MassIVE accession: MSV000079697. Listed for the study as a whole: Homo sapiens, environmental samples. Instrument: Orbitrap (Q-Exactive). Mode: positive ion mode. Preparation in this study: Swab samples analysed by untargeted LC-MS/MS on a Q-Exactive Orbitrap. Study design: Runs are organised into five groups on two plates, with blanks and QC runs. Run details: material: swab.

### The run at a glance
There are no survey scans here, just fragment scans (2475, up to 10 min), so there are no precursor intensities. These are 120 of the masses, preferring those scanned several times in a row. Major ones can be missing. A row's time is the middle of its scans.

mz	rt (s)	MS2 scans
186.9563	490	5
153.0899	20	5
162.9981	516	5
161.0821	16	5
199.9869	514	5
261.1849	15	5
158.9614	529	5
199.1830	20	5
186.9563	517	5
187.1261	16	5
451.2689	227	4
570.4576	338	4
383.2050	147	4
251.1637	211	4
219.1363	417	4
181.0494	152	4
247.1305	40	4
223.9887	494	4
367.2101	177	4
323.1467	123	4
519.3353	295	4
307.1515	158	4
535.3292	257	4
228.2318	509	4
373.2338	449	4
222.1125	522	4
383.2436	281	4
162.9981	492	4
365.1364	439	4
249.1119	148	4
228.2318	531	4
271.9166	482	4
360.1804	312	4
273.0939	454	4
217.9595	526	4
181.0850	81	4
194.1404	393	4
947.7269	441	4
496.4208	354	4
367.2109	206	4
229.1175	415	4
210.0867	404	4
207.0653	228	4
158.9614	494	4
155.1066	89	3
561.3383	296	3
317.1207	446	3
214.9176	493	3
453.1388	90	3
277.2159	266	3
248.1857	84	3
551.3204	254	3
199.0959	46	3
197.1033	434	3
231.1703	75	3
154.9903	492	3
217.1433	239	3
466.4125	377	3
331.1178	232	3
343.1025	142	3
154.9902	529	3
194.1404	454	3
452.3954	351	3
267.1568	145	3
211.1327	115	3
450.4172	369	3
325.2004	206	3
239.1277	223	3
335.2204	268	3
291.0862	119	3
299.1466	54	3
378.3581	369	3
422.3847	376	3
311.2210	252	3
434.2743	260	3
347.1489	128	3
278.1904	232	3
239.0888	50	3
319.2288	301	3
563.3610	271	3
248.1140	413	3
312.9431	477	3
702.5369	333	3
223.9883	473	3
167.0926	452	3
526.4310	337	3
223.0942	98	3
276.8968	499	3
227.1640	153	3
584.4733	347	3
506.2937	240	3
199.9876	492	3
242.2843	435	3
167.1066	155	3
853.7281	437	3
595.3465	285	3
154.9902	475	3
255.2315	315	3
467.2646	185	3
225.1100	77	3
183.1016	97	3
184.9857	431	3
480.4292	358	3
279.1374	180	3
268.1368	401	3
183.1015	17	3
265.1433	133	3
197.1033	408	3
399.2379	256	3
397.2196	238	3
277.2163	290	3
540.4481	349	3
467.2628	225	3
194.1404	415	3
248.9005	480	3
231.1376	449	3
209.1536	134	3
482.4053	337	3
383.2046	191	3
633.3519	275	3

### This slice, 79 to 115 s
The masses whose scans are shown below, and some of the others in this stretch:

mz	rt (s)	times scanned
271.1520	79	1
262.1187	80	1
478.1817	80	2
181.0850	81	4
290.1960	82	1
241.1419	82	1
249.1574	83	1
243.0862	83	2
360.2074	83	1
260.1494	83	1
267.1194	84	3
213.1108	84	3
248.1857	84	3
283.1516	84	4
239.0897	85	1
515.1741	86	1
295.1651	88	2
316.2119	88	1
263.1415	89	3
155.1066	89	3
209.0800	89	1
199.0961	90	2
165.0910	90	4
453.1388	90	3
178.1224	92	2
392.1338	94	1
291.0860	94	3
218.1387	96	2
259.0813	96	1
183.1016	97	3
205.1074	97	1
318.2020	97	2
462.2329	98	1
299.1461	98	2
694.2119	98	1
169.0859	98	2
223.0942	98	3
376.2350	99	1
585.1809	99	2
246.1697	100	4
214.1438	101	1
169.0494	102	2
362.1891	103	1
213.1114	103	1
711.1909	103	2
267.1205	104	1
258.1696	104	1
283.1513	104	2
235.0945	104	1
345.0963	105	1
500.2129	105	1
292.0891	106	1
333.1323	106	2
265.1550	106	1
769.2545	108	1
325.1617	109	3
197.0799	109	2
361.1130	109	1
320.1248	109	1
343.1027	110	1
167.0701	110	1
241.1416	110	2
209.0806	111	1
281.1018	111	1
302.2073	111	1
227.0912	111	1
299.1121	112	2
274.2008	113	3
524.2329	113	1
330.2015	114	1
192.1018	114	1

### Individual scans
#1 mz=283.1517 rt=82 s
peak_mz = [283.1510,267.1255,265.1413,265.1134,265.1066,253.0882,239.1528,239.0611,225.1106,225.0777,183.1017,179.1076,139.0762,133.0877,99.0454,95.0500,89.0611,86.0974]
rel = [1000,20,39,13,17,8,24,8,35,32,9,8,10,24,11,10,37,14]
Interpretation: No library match. No formula scored well. Mass differences fit H2O to 265.1413.

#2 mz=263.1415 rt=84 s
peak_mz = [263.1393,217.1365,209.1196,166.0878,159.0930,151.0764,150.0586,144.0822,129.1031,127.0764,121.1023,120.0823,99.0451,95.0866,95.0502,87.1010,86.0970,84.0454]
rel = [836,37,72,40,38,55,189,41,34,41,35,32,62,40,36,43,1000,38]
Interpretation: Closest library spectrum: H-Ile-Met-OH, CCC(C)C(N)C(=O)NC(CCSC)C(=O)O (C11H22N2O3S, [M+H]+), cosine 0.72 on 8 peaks; too weak to name it. Formula candidates: C11H23N2O3S+, score 0.09. Small ions: 86.0970 C5H12N+.

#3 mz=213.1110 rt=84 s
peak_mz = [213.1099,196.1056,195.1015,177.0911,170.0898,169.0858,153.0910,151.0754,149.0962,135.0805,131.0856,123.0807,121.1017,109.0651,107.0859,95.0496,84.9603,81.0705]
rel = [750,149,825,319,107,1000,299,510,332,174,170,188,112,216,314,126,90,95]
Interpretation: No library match. No formula scored well. Mass differences fit H2O to 195.1015, 2 H2O to 177.0911, C2H4O2 to 153.0910, CH2O2 + H2O to 149.0962. Small ions: 149.0962 C10H13O+, 135.0805 C9H11O+, 109.0651 C7H9O+, 107.0859 C8H11+, 95.0496 C6H7O+.

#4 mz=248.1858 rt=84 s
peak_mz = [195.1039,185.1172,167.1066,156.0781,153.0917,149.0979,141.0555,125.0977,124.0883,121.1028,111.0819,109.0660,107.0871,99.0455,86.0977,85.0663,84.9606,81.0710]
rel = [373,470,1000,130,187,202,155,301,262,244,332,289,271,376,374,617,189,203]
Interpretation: Ion formula probably C12H26NO4+. This scan alone may not settle the call.

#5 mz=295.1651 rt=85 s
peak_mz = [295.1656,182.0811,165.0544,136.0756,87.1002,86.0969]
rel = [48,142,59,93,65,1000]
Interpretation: [M+H]+ of C15H22N2O4; a weak lead is H-Leu-Tyr-OH, CC(C)CC(N)C(=O)NC(Cc1ccc(O)cc1)C(=O)O or something close to it.

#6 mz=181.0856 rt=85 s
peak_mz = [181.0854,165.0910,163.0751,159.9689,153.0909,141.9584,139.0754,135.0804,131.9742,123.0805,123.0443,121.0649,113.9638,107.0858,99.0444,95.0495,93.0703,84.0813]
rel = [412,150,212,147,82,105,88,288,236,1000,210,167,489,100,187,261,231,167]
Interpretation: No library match. No formula scored well. Mass differences fit H2O to 163.0751, CH2O2 to 135.0804, C2H4O2 to 121.0649, C2H2O3 to 107.0858. Small ions: 135.0804 C9H11O+, 123.0443 C7H7O2+, 99.0444 C5H7O2+, 95.0495 C6H7O+, 93.0703 C7H9+.

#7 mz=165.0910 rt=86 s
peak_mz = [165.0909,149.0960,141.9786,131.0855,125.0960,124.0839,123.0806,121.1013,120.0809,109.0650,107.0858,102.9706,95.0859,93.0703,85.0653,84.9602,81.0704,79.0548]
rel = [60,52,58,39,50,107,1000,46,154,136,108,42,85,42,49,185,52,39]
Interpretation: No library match. Formula candidates: C10H13O2+, score 0.84. Small ions: 109.0650 C7H9O+, 107.0858 C8H11+, 95.0859 C7H11+, 81.0704 C6H9+.

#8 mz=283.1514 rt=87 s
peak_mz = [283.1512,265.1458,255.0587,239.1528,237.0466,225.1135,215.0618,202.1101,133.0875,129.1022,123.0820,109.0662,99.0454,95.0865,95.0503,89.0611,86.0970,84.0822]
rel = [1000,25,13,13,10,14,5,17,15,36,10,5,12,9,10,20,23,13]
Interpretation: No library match. No formula scored well. Small ions: 129.1022 C6H13N2O+, 86.0970 C5H12N+.

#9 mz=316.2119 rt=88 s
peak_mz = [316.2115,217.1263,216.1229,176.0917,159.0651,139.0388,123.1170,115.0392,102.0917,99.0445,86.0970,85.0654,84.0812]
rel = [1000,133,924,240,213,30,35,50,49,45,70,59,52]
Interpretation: Tentatively COC(=O)CCC(=O)OCCN1C(C)(C)CC(O)CC1(C)C (C16H29NO5, [M+H]+).
Structure candidates for C16H29NO5 [M+H]+, most likely first:
  0.64 COC(=O)CCC(=O)OCCN1C(C)(C)CC(O)CC1(C)C
  0.06 C=C(CC(=O)OC)OOCCN1C(C)(C)CC(O)CC1(C)C
  0.03 COC(=O)CCC(=O)OCCN1C(C)(C)CCC(O)C1(C)C
  0.27 none of these

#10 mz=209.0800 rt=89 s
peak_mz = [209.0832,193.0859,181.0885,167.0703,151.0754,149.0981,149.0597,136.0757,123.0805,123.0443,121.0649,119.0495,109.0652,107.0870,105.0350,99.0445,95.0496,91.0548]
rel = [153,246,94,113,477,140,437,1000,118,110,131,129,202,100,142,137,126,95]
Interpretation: Ion formula probably C11H13O4+.

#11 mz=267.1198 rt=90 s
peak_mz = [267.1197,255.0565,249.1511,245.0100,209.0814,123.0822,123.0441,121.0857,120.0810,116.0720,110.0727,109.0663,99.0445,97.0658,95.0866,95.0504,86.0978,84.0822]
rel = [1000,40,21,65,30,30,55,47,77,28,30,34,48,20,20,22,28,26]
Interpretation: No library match. No formula scored well. Small ions: 121.0857 C5H13O3+, 99.0445 C5H7O2+.

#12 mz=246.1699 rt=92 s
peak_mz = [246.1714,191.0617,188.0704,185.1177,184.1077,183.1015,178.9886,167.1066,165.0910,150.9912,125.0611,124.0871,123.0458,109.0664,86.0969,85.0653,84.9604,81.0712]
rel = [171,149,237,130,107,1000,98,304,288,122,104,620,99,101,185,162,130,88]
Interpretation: Composition C12H24NO4+; not identified further. This scan alone may not settle the call.

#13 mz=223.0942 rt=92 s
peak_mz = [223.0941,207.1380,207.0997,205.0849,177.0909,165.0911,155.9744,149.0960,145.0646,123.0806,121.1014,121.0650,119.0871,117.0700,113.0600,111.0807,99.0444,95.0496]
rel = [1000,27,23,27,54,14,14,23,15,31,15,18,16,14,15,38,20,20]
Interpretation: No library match. No formula scored well. Mass differences fit H2O to 205.0849. Small ions: 121.1014 C9H13+, 113.0600 C6H9O2+, 111.0807 C7H11O+, 99.0444 C5H7O2+, 95.0496 C6H7O+.

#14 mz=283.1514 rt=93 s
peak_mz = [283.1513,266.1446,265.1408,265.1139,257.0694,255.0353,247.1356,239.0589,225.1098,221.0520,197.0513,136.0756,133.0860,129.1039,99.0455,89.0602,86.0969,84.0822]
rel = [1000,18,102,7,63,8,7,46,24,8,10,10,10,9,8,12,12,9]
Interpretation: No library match. No formula scored well. Mass differences fit H2O to 265.1408. Small ions: 136.0756 C8H10NO+, 133.0860 C6H13O3+, 89.0602 C4H9O2+, 86.0969 C5H12N+.

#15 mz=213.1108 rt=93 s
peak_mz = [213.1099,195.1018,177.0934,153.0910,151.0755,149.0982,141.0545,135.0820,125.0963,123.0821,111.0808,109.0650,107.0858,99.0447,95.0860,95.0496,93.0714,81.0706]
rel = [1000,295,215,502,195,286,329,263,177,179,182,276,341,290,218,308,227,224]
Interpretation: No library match. No formula scored well. Mass differences fit C2H4O2 to 153.0910. Small ions: 141.0545 C7H9O3+, 109.0650 C7H9O+, 107.0858 C8H11+, 95.0860 C7H11+, 95.0496 C6H7O+.

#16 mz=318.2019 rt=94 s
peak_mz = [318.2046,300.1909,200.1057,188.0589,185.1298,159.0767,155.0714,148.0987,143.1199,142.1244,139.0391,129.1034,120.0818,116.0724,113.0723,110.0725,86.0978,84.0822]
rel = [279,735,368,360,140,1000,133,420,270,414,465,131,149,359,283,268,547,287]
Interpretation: Ion formula probably C14H28N3O5+. This scan alone may not settle the call.

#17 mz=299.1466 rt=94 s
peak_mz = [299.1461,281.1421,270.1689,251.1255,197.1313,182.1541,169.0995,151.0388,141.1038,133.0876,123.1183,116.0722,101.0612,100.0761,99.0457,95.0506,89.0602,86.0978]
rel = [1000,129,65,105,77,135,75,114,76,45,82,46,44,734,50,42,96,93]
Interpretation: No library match. No formula scored well. Small ions: 100.0761 C5H10NO+, 89.0602 C4H9O2+.

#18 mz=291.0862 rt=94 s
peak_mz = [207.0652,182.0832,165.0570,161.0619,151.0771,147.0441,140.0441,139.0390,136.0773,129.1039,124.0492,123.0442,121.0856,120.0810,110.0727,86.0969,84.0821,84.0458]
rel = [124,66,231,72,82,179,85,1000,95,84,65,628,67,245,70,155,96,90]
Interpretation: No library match. No formula scored well. Small ions: 139.0390 C7H7O3+, 123.0442 C7H7O2+, 120.0810 C8H10N+, 86.0969 C5H12N+.

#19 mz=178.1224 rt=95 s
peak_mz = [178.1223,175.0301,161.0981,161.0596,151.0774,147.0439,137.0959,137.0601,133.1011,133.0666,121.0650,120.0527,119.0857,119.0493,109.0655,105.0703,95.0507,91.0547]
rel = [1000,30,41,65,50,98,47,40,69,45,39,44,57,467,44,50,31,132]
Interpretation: Composition C11H16NO+; not identified further. This scan alone may not settle the call.

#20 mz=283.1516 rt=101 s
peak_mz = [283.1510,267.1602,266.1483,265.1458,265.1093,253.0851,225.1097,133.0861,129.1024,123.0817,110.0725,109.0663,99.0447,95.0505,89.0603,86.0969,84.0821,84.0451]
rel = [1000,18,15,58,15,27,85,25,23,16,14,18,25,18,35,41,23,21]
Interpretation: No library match. No formula scored well. Small ions: 133.0861 C6H13O3+, 129.1024 C6H13N2O+, 99.0447 C5H7O2+, 89.0603 C4H9O2+, 86.0969 C5H12N+.

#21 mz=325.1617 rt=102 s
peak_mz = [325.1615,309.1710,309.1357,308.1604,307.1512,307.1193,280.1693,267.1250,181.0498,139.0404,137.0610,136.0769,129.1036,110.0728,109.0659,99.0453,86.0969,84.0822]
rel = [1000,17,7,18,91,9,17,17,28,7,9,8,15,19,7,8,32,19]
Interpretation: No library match. No formula scored well. Mass differences fit H2O to 307.1512. Small ions: 86.0969 C5H12N+.

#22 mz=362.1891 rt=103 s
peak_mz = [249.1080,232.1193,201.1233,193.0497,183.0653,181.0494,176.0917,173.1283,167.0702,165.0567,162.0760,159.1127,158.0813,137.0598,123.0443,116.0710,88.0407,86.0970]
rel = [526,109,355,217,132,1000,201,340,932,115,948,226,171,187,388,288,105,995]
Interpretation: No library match. No formula scored well. Small ions: 159.1127 C7H15N2O2+, 158.0813 C7H12NO3+, 123.0443 C7H7O2+, 116.0710 C5H10NO2+, 86.0970 C5H12N+.

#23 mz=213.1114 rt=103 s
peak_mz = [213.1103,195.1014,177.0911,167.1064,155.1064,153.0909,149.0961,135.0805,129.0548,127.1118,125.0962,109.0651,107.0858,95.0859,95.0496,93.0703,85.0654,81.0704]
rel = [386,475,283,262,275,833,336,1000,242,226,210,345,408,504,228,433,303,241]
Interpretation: Ion formula probably C11H17O4+. This scan alone may not settle the call.

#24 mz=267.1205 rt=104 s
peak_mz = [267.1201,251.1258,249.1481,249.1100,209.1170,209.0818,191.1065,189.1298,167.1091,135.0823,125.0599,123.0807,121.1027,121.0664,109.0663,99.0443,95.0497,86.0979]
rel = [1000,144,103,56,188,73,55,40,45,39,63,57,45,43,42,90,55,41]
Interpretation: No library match. No formula scored well. Mass differences fit H2O to 249.1100. Small ions: 125.0599 C7H9O2+, 99.0443 C5H7O2+, 95.0497 C6H7O+.

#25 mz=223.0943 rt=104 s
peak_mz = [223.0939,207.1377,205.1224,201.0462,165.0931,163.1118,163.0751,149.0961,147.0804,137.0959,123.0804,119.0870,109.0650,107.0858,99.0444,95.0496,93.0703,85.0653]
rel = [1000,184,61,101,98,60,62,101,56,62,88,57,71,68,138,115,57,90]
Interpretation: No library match. No formula scored well. Small ions: 109.0650 C7H9O+, 107.0858 C8H11+, 99.0444 C5H7O2+, 95.0496 C6H7O+, 85.0653 C5H9O+.

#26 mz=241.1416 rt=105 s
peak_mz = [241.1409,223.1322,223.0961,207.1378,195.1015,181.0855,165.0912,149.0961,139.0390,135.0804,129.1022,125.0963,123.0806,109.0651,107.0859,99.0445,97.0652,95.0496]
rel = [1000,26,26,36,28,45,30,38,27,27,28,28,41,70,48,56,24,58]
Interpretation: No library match. No formula scored well. Mass differences fit H2O to 223.1322. Small ions: 149.0961 C10H13O+, 139.0390 C7H7O3+, 135.0804 C9H11O+.

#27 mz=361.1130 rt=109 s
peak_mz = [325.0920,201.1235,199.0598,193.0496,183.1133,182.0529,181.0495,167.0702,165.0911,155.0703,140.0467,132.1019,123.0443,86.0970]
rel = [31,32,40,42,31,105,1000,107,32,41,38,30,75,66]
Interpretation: [M+H]+ of C15H20O10; a weak lead is COc1cc(C(=O)OCC2OC(O)C(O)C(O)C2O)cc(OC)c1O or something close to it.
Structure candidates for C15H20O10 [M+H]+, most likely first:
  0.29 COc1cc(C(=O)OCC2OC(O)C(O)C(O)C2O)cc(OC)c1O
  0.71 none of these

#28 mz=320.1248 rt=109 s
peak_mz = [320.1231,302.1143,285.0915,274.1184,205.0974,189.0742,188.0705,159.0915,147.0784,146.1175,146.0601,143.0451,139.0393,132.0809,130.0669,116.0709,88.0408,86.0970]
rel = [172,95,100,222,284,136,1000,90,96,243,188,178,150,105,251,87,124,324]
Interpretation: [M+H]+ of C15H17N3O5; a weak lead is aspartyltryptophan, NC(CC(=O)O)C(=O)NC(Cc1c[nH]c2ccccc12)C(=O)O or something close to it. Likely class: Carboxylic acids and derivatives.

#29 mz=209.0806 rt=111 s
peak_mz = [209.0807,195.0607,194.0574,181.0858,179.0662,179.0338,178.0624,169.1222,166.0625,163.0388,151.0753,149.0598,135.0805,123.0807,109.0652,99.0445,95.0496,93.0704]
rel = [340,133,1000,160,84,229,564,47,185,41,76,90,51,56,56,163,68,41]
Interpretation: Ion formula probably C11H13O4+.

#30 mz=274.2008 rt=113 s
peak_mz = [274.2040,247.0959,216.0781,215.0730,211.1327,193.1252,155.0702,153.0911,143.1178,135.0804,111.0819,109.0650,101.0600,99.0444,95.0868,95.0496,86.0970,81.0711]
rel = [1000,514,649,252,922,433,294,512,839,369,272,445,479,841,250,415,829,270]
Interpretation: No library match. No formula scored well. Small ions: 101.0600 C5H9O2+, 99.0444 C5H7O2+, 86.0970 C5H12N+.

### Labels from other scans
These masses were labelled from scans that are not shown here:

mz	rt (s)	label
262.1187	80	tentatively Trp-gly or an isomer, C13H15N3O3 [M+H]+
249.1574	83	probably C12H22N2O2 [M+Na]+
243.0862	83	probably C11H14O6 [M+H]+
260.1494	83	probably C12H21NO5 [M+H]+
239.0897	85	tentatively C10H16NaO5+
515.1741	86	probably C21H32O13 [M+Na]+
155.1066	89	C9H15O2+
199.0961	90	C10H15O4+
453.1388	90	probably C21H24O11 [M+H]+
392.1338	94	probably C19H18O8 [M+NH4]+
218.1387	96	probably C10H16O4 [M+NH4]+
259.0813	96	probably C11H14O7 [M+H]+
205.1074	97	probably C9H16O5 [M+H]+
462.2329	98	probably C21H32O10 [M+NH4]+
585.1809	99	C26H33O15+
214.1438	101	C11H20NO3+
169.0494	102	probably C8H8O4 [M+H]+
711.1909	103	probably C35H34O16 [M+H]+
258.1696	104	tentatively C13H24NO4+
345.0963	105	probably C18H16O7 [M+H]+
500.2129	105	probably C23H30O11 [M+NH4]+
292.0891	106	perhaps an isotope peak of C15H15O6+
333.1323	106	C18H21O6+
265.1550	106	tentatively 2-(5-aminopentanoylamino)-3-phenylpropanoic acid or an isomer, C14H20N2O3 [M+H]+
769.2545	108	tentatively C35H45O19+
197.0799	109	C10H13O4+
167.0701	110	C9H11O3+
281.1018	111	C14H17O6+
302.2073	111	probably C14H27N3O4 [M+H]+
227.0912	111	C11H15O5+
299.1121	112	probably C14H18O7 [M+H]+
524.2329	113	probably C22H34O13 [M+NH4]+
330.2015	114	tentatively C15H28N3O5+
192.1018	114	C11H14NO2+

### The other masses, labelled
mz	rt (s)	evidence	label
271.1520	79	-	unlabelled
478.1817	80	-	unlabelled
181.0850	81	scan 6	unlabelled
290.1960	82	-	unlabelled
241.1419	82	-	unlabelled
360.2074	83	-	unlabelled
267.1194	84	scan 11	unlabelled
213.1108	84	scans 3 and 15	unlabelled
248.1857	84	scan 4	tentatively C12H26NO4+
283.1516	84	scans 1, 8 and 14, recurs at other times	unlabelled (perhaps background, or a peak's tail)
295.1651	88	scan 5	tentatively H-Leu-Tyr-OH or an isomer, C15H22N2O4 [M+H]+
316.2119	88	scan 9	tentatively COC(=O)CCC(=O)OCCN1C(C)(C)CC(O)CC1(C)C, C16H29NO5 [M+H]+, usually a lab contaminant
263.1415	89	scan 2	unlabelled
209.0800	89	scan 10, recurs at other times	tentatively C11H13O4+ (perhaps background, or a peak's tail)
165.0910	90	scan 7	unlabelled
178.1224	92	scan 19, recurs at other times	probably C11H16NO+ (perhaps background, or a peak's tail)
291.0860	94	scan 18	unlabelled
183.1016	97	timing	probably [M+H-H2O]+ of the molecule that gives 218.1387 (C10H16O4)
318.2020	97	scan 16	tentatively C14H28N3O5+
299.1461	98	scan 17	unlabelled
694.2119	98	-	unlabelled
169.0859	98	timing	probably [M+H-2H2O]+ of the molecule that gives 205.1074 (C9H16O5)
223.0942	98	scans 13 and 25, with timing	probably [M+Na]+ of the molecule that gives 218.1387 (C10H16O4)
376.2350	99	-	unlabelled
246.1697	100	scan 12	probably C12H24NO4+
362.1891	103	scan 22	unlabelled
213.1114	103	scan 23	tentatively C11H17O4+
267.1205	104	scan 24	unlabelled
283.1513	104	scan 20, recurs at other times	unlabelled (perhaps background, or a peak's tail)
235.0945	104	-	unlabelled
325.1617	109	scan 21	unlabelled
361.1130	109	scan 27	tentatively COc1cc(C(=O)OCC2OC(O)C(O)C(O)C2O)cc(OC)c1O or an isomer, C15H20O10 [M+H]+
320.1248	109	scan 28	tentatively aspartyltryptophan or an isomer, C15H17N3O5 [M+H]+
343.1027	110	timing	probably [M+H-H2O]+ of the molecule that gives 361.1130 (tentatively COc1cc(C(=O)OCC2OC(O)C(O)C(O)C2O)cc(OC)c1O or an isomer)
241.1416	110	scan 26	unlabelled
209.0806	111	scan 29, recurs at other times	tentatively C11H13O4+ (perhaps background, or a peak's tail)
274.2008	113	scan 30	unlabelled

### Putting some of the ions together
- At 96 s, 3 masses probably come from one molecule, C10H16O4: 218.1387 [M+NH4]+, 223.0942 [M+Na]+ and 183.1016 [M+H-H2O]+.
- At 97 s, 2 masses probably come from one molecule, C9H16O5: 205.1074 [M+H]+ and 169.0859 [M+H-2H2O]+.
- At 109 s, 2 masses probably come from one molecule, tentatively COc1cc(C(=O)OCC2OC(O)C(O)C(O)C2O)cc(OC)c1O or an isomer (C15H20O10): 361.1130 [M+H]+ and 343.1027 [M+H-H2O]+.